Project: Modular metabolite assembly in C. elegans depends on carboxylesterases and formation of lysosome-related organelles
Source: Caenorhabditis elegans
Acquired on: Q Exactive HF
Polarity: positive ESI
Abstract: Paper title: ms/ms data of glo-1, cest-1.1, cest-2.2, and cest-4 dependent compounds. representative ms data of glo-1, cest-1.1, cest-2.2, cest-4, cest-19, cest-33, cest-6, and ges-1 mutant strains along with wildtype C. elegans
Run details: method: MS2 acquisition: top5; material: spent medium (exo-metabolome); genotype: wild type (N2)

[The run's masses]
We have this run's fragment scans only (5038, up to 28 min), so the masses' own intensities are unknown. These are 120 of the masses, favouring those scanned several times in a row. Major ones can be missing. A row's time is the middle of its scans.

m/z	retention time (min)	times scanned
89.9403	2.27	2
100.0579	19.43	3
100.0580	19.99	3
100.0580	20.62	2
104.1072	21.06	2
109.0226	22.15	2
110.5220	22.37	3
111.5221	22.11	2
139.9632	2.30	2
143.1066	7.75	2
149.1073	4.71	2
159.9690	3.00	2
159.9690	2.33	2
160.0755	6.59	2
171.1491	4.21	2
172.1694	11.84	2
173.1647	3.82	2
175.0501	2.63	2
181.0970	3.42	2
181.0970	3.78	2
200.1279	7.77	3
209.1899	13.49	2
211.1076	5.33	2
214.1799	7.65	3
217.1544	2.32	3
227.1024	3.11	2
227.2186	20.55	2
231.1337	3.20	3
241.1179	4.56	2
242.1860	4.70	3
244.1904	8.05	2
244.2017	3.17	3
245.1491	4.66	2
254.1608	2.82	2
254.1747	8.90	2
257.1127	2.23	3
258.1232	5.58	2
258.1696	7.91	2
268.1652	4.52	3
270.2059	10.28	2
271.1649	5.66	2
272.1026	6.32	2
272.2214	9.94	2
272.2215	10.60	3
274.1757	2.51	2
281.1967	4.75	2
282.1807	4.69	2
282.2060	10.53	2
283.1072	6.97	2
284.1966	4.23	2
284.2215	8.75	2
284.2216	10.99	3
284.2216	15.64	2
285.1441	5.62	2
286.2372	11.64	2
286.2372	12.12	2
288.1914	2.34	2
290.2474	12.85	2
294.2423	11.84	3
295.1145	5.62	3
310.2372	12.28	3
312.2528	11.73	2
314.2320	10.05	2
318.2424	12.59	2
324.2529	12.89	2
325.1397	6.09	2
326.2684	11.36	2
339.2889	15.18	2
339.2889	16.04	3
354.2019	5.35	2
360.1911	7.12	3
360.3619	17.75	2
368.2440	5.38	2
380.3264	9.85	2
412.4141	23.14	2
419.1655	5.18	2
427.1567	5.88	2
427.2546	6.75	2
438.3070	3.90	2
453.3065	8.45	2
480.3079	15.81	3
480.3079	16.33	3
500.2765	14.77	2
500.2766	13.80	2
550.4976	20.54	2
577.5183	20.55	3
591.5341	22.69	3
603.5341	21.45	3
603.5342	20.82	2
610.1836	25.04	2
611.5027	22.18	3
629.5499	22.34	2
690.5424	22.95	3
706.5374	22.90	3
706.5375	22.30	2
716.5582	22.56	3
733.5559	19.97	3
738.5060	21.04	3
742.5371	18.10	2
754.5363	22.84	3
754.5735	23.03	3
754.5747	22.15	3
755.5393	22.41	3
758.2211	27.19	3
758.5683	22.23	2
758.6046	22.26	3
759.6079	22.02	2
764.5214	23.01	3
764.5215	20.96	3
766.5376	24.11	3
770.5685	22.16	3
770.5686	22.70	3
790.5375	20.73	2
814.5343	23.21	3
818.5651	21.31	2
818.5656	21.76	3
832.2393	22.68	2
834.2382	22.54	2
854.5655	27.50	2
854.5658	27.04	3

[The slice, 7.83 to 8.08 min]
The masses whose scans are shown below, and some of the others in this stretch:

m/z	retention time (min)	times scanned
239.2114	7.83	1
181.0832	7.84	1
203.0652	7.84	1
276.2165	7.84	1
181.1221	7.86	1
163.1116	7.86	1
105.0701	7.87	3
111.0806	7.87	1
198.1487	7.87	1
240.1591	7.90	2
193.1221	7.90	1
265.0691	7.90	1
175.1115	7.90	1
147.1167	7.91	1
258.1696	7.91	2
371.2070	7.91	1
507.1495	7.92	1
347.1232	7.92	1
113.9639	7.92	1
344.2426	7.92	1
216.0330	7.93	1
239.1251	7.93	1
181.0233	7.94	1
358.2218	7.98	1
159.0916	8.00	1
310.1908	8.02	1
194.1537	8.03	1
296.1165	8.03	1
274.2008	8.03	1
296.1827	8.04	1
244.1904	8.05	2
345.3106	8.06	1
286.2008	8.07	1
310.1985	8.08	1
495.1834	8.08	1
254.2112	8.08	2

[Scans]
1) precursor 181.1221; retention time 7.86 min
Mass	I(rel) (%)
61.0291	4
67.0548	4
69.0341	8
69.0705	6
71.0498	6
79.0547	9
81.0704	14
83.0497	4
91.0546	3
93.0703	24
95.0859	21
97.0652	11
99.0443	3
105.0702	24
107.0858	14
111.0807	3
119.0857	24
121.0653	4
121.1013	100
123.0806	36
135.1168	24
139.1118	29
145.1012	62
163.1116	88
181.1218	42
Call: The ion is C11H17O2+. (p = 1.00).
Peaks:
- 181.1218 C11H17O2+ precursor
- 163.1116 C11H15O+ loss of H2O
- 145.1012 C11H13+ loss of 2 H2O
- 139.1118 C9H15O+ loss of C2H2O
- 135.1168 C10H15+ loss of CH2O2
- 123.0806 C8H11O+ loss of C3H6O
- 121.1013 C9H13+ loss of C2H4O2
- 119.0857 C9H11+ loss of C2H6O2
- 107.0858 C8H11+ loss of C3H6O2
- 105.0702 C8H9+ loss of C3H8O2
- 97.0652 C6H9O+ loss of C5H8O
- 95.0859 C7H11+ loss of C4H6O2
- 93.0703 C7H9+ loss of C4H8O2
- 81.0704 C6H9+
- 79.0547 C6H7+
- 71.0498 C4H7O+
- 69.0705 C5H9+
- 69.0341 C4H5O+
- 67.0548 C5H7+
- 61.0291 C2H5O2+

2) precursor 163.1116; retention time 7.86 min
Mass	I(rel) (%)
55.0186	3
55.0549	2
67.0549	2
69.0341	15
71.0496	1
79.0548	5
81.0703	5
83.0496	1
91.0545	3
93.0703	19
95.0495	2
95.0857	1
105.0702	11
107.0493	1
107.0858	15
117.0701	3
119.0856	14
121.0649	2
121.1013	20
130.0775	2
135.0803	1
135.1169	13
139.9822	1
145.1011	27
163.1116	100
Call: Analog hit: Dihydrojasmonic Acid | CCCCCC1C(=O)CCC1CC(=O)O | [M+H-2H2O]+ | delta -14.0157 | -CH2. That gives C11H15O+. The formula is firmer than the structure.
Peaks:
- 163.1116 C11H15O+ precursor
- 145.1011 C11H13+ loss of H2O
- 135.1169 C10H15+ loss of CO
- 135.0803 C9H11O+ loss of C2H4
- 121.1013 C9H13+ loss of C2H2O
- 121.0649 C8H9O+ loss of C3H6
- 119.0856 C9H11+ loss of C2H4O
- 117.0701 C9H9+ loss of C2H6O
- 107.0858 C8H11+ loss of C3H4O
- 107.0493 C7H7O+ loss of C4H8
- 105.0702 C8H9+ loss of C3H6O
- 95.0857 C7H11+ loss of C4H4O
- 95.0495 C6H7O+ loss of C5H8
- 93.0703 C7H9+ loss of C4H6O
- 91.0545 C7H7+ loss of C4H8O
- 83.0496 C5H7O+ loss of C6H8
- 81.0703 C6H9+ loss of C5H6O
- 79.0548 C6H7+ loss of C5H8O
- 71.0496 C4H7O+ loss of C7H8
- 69.0341 C4H5O+ loss of C7H10
- 67.0549 C5H7+ loss of C6H8O
- 55.0549 C4H7+
- 55.0186 C3H3O+

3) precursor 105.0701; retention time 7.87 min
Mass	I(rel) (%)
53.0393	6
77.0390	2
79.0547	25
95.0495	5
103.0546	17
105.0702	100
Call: The ion is C8H9+. (p = 1.00).
Peaks:
- 105.0702 C8H9+ precursor
- 79.0547 C6H7+ loss of C2H2
- 77.0390 C6H5+ loss of C2H4
- 53.0393 C4H5+ loss of C4H4

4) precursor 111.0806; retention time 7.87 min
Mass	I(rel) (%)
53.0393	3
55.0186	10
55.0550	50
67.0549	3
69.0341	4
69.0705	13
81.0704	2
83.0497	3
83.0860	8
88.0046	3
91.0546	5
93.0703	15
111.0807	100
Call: The ion is C7H11O+. (p = 1.00).
Peaks:
- 111.0807 C7H11O+ precursor
- 93.0703 C7H9+ loss of H2O
- 83.0860 C6H11+ loss of CO
- 83.0497 C5H7O+ loss of C2H4
- 81.0704 C6H9+ loss of CH2O
- 69.0705 C5H9+ loss of C2H2O
- 69.0341 C4H5O+ loss of C3H6
- 67.0549 C5H7+ loss of C2H4O
- 55.0550 C4H7+ loss of C3H4O
- 55.0186 C3H3O+ loss of C4H8
- 53.0393 C4H5+ loss of C3H6O
Ranked candidates for C7H12O2 [M+H-H2O]+:
- 2-heptenoic acid, CCCCC=CC(=O)O, p=0.13
- 5-propyloxolan-2-one, CCCC1CCC(=O)O1, p=0.06
- something else, p=0.81

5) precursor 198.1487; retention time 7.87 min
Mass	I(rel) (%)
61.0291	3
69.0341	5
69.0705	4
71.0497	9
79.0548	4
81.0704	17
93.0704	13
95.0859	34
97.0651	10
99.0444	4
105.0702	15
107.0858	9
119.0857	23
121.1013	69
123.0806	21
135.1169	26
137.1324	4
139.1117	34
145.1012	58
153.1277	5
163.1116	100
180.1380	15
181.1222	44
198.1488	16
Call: Best ion formula, uncertain: C11H20NO2+. (p = 0.90).
Peaks:
- 198.1488 C11H20NO2+ precursor
- 181.1222 C11H17O2+ loss of NH3
- 180.1380 C11H18NO+ loss of H2O
- 163.1116 C11H15O+ loss of H2O + NH3
- 153.1277 C10H17O+ loss of CH3NO
- 145.1012 C11H13+ loss of 2 H2O + NH3
- 139.1117 C9H15O+ loss of C2H5NO
- 137.1324 C10H17+ loss of CH3NO2
- 135.1169 C10H15+ loss of CH5NO2
- 123.0806 C8H11O+ loss of C3H9NO
- 121.1013 C9H13+ loss of C2H7NO2
- 119.0857 C9H11+
- 107.0858 C8H11+ loss of C3H9NO2
- 105.0702 C8H9+
- 97.0651 C6H9O+
- 95.0859 C7H11+
- 93.0704 C7H9+
- 81.0704 C6H9+
- 71.0497 C4H7O+
- 69.0705 C5H9+
- 69.0341 C4H5O+

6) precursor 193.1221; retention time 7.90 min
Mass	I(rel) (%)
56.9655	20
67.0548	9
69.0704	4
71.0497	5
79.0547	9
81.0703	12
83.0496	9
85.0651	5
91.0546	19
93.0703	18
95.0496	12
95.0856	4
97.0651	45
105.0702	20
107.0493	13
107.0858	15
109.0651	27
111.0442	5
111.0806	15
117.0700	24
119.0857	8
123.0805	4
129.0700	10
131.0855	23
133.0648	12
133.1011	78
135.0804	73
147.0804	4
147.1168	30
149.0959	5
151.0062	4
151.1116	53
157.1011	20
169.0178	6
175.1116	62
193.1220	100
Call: The ion is C12H17O2+. (p = 1.00).
Peaks:
- 193.1220 C12H17O2+ precursor
- 175.1116 C12H15O+ loss of H2O
- 157.1011 C12H13+ loss of 2 H2O
- 151.1116 C10H15O+ loss of C2H2O
- 149.0959 C10H13O+ loss of C2H4O
- 147.1168 C11H15+ loss of CH2O2
- 147.0804 C10H11O+ loss of C2H6O
- 135.0804 C9H11O+ loss of C3H6O
- 133.1011 C10H13+ loss of C2H4O2
- 133.0648 C9H9O+ loss of C3H8O
- 131.0855 C10H11+ loss of C2H6O2
- 129.0700 C10H9+
- 123.0805 C8H11O+ loss of C4H6O
- 119.0857 C9H11+ loss of C3H6O2
- 117.0700 C9H9+ loss of C3H8O2
- 111.0806 C7H11O+ loss of C5H6O
- 111.0442 C6H7O2+ loss of C6H10
- 109.0651 C7H9O+ loss of C5H8O
- 107.0858 C8H11+ loss of C4H6O2
- 107.0493 C7H7O+ loss of C5H10O
- 105.0702 C8H9+ loss of C4H8O2
- 97.0651 C6H9O+ loss of C6H8O
- 95.0856 C7H11+ loss of C5H6O2
- 95.0496 C6H7O+ loss of C6H10O
- 93.0703 C7H9+
- 91.0546 C7H7+
- 85.0651 C5H9O+
- 83.0496 C5H7O+
- 81.0703 C6H9+
- 79.0547 C6H7+
- 71.0497 C4H7O+
- 69.0704 C5H9+
- 67.0548 C5H7+

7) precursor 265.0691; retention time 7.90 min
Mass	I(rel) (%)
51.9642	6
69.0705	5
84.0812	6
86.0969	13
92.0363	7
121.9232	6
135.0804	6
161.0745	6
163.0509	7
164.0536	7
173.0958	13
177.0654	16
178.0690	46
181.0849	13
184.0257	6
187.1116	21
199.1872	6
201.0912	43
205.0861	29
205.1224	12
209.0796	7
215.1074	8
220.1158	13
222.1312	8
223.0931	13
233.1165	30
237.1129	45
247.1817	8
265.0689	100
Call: The ion is C12H10N4NaO2+. This ion alone may not settle the call.

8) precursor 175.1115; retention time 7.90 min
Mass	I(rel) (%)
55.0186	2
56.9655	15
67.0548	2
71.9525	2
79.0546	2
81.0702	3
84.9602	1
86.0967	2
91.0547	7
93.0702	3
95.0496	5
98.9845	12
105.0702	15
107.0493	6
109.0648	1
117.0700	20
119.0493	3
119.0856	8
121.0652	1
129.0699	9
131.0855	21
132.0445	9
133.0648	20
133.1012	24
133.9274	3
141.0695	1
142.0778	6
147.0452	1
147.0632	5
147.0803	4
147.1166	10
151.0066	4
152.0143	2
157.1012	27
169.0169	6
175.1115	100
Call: The ion is C12H15O+. (p = 1.00).
Peaks:
- 175.1115 C12H15O+ precursor
- 157.1012 C12H13+ loss of H2O
- 147.1166 C11H15+ loss of CO
- 147.0803 C10H11O+ loss of C2H4
- 142.0778 C11H10+•
- 141.0695 C11H9+
- 133.1012 C10H13+ loss of C2H2O
- 133.0648 C9H9O+ loss of C3H6
- 131.0855 C10H11+ loss of C2H4O
- 129.0699 C10H9+ loss of C2H6O
- 121.0652 C8H9O+ loss of C4H6
- 119.0856 C9H11+ loss of C3H4O
- 119.0493 C8H7O+ loss of C4H8
- 117.0700 C9H9+ loss of C3H6O
- 109.0648 C7H9O+ loss of C5H6
- 107.0493 C7H7O+ loss of C5H8
- 105.0702 C8H9+ loss of C4H6O
- 95.0496 C6H7O+ loss of C6H8
- 93.0702 C7H9+ loss of C5H6O
- 91.0547 C7H7+ loss of C5H8O
- 81.0702 C6H9+ loss of C6H6O
- 79.0546 C6H7+ loss of C6H8O
- 67.0548 C5H7+
- 55.0186 C3H3O+

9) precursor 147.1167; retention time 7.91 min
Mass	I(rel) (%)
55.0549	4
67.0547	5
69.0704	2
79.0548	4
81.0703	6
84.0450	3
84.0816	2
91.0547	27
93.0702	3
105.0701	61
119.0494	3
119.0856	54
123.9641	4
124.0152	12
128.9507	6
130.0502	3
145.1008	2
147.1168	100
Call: The ion is C11H15+. (p = 1.00).
Peaks:
- 147.1168 C11H15+ precursor
- 119.0856 C9H11+ loss of C2H4
- 105.0701 C8H9+ loss of C3H6
- 93.0702 C7H9+ loss of C4H6
- 91.0547 C7H7+ loss of C4H8
- 81.0703 C6H9+ loss of C5H6
- 79.0548 C6H7+ loss of C5H8
- 67.0547 C5H7+ loss of C6H8
- 55.0549 C4H7+ loss of C7H8

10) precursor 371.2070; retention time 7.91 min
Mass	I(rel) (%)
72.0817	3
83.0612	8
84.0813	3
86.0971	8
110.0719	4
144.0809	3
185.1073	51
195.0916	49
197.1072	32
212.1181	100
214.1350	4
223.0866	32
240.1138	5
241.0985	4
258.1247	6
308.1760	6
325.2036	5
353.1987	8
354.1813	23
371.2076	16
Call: Ion C20H27N4O3+, likely [M+H]+ of C20H26N4O3; structure open. (p = 0.93). Class: Carboxylic acids and derivatives.
Peaks:
- 371.2076 C20H27N4O3+ precursor
- 354.1813 C20H24N3O3+ loss of NH3
- 353.1987 C20H25N4O2+ loss of H2O
- 325.2036 C19H25N4O+ loss of CH2O2
- 308.1760 C19H22N3O+ loss of CH5NO2
- 258.1247 C14H16N3O2+
- 241.0985 C14H13N2O2+
- 240.1138 C14H14N3O+
- 223.0866 C14H11N2O+
- 212.1181 C13H14N3+
- 197.1072 C13H13N2+
- 195.0916 C13H11N2+
- 185.1073 C12H13N2+
- 110.0719 C5H8N3+
- 86.0971 C5H12N+
- 83.0612 C4H7N2+

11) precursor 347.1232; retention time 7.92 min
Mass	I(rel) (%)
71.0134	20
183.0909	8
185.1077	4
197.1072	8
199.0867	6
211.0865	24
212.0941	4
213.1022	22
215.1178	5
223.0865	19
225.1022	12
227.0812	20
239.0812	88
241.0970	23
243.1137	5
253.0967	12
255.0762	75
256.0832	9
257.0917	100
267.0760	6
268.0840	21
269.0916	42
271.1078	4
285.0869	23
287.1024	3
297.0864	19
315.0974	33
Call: Ion C17H19N2O6+, likely [M+H]+ of C17H18N2O6; structure open. (p = 0.95).
Peaks:
- 285.0869 C15H13N2O4+ loss of C2H6O2
- 271.1078 C15H15N2O3+ loss of C2H4O3
- 268.0840 C15H12N2O3+•
- 256.0832 C11H14NO6+ loss of C6H5N
- 255.0762 C14H11N2O3+ loss of C3H8O3
- 243.1137 C14H15N2O2+
- 241.0970 C14H13N2O2+
- 239.0812 C14H11N2O2+
- 227.0812 C13H11N2O2+
- 225.1022 C14H13N2O+
- 223.0865 C14H11N2O+
- 215.1178 C13H15N2O+
- 213.1022 C13H13N2O+
- 211.0865 C13H11N2O+
- 199.0867 C12H11N2O+
- 197.1072 C13H13N2+
- 185.1077 C12H13N2+
- 71.0134 C3H3O2+

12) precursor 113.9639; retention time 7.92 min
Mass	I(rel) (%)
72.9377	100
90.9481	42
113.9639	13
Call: Reads as inorganic or metal-containing ion. (p = 0.65)

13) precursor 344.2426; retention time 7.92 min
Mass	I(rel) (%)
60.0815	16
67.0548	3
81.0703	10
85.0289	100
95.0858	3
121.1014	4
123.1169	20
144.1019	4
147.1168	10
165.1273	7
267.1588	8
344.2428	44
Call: Lipid: CAR 11:1;O (C18H33NO5, [M+H]+).
Peaks:
- 344.2428 C18H34NO5+ precursor
- 165.1273 C11H17O+
- 147.1168 C11H15+
- 144.1019 C7H14NO2+
- 123.1169 C9H15+
- 85.0289 C4H5O2+
- 81.0703 C6H9+
- 60.0815 C3H10N+

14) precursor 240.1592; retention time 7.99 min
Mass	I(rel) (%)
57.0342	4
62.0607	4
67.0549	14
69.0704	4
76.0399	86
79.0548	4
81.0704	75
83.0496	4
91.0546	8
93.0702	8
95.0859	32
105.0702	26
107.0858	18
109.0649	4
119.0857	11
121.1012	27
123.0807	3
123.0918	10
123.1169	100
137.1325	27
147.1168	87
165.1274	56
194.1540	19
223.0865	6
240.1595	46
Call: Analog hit: 3-hydroxydecanoyl glycine | CCCCCCCC(O)CC(=O)NCC(=O)O | [M+H-H2O]+ | delta +12.0000 | +C. Ion formula C13H22NO3+. The scaffold is a hypothesis.
Peaks:
- 240.1595 C13H22NO3+ precursor
- 194.1540 C12H20NO+ loss of CH2O2
- 165.1274 C11H17O+ loss of C2H5NO2
- 147.1168 C11H15+ loss of C2H7NO3
- 137.1325 C10H17+
- 123.1169 C9H15+
- 123.0807 C8H11O+
- 121.1012 C9H13+
- 119.0857 C9H11+
- 109.0649 C7H9O+
- 107.0858 C8H11+
- 105.0702 C8H9+
- 95.0859 C7H11+
- 93.0702 C7H9+
- 91.0546 C7H7+
- 83.0496 C5H7O+
- 81.0704 C6H9+
- 79.0548 C6H7+
- 76.0399 C2H6NO2+
- 69.0704 C5H9+
- 67.0549 C5H7+
- 57.0342 C3H5O+

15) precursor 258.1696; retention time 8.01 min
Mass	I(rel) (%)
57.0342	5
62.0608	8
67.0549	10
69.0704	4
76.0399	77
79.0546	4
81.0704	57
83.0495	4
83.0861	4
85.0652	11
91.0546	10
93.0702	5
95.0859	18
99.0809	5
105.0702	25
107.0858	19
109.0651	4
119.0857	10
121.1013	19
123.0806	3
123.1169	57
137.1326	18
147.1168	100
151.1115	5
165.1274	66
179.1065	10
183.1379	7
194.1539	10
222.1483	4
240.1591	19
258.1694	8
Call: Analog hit: 3-hydroxydecanoyl glycine | CCCCCCCC(O)CC(=O)NCC(=O)O | [M+H]+ | delta +12.0000 | +C. Formula C13H23NO4, [M+H]+. The link is tentative.
Peaks:
- 258.1694 C13H24NO4+ precursor
- 194.1539 C12H20NO+ loss of CH2O2 + H2O
- 165.1274 C11H17O+ loss of C2H7NO3
- 147.1168 C11H15+
- 137.1326 C10H17+
- 123.1169 C9H15+
- 123.0806 C8H11O+
- 121.1013 C9H13+
- 119.0857 C9H11+
- 109.0651 C7H9O+
- 107.0858 C8H11+
- 105.0702 C8H9+
- 95.0859 C7H11+
- 93.0702 C7H9+
- 91.0546 C7H7+
- 83.0861 C6H11+
- 83.0495 C5H7O+
- 81.0704 C6H9+
- 79.0546 C6H7+
- 76.0399 C2H6NO2+
- 69.0704 C5H9+
- 67.0549 C5H7+
- 57.0342 C3H5O+

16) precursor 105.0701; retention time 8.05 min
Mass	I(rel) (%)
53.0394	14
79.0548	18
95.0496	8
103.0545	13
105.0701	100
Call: The ion is C8H9+. (p = 1.00).
Peaks:
- 105.0701 C8H9+ precursor
- 79.0548 C6H7+ loss of C2H2
- 53.0394 C4H5+ loss of C4H4

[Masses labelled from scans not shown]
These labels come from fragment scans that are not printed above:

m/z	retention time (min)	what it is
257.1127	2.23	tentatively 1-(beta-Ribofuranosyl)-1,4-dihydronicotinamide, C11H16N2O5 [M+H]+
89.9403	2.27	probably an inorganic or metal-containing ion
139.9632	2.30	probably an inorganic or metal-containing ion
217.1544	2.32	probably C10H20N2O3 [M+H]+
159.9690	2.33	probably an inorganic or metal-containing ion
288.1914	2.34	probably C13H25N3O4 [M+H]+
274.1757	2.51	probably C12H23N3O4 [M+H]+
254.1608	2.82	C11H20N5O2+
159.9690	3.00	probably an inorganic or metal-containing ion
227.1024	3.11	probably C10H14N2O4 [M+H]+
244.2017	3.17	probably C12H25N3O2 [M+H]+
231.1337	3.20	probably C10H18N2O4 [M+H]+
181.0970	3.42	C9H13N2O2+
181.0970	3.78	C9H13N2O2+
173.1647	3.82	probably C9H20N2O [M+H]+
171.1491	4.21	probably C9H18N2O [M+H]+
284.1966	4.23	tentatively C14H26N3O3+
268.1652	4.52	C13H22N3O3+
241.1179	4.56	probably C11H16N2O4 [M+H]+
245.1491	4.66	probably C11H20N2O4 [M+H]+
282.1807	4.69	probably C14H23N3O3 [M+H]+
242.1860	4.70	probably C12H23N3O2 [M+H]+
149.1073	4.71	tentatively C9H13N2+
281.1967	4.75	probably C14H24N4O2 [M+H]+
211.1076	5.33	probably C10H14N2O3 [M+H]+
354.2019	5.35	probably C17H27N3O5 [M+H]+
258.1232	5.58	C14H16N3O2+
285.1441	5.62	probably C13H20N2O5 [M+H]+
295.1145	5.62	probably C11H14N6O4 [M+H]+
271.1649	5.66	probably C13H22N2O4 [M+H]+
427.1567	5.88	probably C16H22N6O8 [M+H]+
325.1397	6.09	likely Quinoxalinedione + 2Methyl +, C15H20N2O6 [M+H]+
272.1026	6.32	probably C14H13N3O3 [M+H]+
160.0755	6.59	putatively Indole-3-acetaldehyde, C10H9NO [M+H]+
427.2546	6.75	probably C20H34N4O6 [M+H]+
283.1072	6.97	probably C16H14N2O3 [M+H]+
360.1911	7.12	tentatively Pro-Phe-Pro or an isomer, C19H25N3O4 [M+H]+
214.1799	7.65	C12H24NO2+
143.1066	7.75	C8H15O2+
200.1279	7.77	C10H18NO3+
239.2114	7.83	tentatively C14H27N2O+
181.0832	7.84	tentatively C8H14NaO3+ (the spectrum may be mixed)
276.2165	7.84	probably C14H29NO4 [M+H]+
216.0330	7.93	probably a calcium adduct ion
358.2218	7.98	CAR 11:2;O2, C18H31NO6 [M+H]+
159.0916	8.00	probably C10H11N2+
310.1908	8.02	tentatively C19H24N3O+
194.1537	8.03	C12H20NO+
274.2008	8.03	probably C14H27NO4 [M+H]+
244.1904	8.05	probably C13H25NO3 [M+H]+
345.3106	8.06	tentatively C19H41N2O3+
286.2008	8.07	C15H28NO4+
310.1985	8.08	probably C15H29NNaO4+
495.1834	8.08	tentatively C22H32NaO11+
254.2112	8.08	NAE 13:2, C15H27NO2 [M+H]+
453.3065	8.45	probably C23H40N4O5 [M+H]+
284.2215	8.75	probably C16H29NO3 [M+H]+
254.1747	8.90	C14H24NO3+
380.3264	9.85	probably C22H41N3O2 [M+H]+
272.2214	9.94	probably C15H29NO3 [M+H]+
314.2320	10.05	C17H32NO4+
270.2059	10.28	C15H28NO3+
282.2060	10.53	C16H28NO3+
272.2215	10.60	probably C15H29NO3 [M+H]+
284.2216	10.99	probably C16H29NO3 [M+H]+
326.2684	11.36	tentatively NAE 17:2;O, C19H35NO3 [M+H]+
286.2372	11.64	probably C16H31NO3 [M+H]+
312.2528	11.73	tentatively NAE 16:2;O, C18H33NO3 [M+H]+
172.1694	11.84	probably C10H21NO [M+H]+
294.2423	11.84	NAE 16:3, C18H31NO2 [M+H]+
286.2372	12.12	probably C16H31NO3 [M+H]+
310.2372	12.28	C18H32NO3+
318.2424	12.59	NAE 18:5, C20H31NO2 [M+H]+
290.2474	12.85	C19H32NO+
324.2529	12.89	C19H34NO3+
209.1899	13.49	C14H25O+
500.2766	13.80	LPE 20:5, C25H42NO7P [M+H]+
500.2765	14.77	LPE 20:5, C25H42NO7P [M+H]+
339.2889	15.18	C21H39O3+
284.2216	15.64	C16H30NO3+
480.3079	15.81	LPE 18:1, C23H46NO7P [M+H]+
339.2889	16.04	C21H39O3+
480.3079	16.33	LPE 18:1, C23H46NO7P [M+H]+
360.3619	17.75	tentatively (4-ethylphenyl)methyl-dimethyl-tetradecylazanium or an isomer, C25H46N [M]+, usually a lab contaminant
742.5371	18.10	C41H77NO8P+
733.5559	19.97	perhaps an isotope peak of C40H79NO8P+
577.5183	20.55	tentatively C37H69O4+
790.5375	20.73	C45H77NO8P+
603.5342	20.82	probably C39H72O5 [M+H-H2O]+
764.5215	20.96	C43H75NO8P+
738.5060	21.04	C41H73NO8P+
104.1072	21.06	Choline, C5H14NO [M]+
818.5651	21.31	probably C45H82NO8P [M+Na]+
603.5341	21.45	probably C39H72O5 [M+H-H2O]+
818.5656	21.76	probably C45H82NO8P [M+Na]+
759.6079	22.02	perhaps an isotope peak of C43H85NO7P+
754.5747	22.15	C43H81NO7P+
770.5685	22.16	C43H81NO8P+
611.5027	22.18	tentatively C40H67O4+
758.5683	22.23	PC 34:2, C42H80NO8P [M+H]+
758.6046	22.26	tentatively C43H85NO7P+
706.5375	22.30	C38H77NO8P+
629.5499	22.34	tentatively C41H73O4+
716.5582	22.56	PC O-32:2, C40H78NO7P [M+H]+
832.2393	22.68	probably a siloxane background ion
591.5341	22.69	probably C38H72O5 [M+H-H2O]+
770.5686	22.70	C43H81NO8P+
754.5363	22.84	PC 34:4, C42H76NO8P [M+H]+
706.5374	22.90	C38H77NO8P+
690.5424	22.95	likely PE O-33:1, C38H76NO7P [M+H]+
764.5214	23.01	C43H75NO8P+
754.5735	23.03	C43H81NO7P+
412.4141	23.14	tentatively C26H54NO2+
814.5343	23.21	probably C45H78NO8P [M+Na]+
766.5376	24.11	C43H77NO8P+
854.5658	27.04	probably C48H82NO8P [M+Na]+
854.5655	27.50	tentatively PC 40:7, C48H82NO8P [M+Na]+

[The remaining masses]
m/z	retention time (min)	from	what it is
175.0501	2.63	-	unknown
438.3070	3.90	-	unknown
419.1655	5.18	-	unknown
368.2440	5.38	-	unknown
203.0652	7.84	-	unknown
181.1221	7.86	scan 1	C11H17O2+
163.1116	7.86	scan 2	C11H15O+
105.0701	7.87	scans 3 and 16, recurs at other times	C8H9+ (perhaps background, or a peak's tail)
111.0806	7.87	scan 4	C7H11O+
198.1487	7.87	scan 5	tentatively C11H20NO2+
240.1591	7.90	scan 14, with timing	probably [M+H-H2O]+ of the molecule that gives 258.1696 (C13H23NO4)
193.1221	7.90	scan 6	C12H17O2+
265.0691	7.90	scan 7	probably C12H10N4NaO2+
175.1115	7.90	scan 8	C12H15O+
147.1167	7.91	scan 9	C11H15+
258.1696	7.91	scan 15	probably C13H23NO4 [M+H]+
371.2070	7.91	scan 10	probably C20H26N4O3 [M+H]+
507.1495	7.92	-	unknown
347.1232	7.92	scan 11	probably C17H18N2O6 [M+H]+
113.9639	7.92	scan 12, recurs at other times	probably an inorganic or metal-containing ion (perhaps background, or a peak's tail)
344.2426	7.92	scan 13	CAR 11:1;O, C18H33NO5 [M+H]+
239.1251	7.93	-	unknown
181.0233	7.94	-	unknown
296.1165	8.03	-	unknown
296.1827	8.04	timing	probably [M+Na]+ of the molecule that gives 274.2008 (C14H27NO4)
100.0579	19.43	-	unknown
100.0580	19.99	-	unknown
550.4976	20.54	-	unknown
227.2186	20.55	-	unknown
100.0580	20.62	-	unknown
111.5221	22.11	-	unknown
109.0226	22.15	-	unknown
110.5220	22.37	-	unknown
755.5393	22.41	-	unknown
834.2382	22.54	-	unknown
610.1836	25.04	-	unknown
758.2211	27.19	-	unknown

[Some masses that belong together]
- At 7.91 min, 2 masses probably come from one molecule, C13H23NO4: 258.1696 [M+H]+ and 240.1591 [M+H-H2O]+.
- At 8.03 min, 2 masses probably come from one molecule, C14H27NO4: 274.2008 [M+H]+ and 296.1827 [M+Na]+.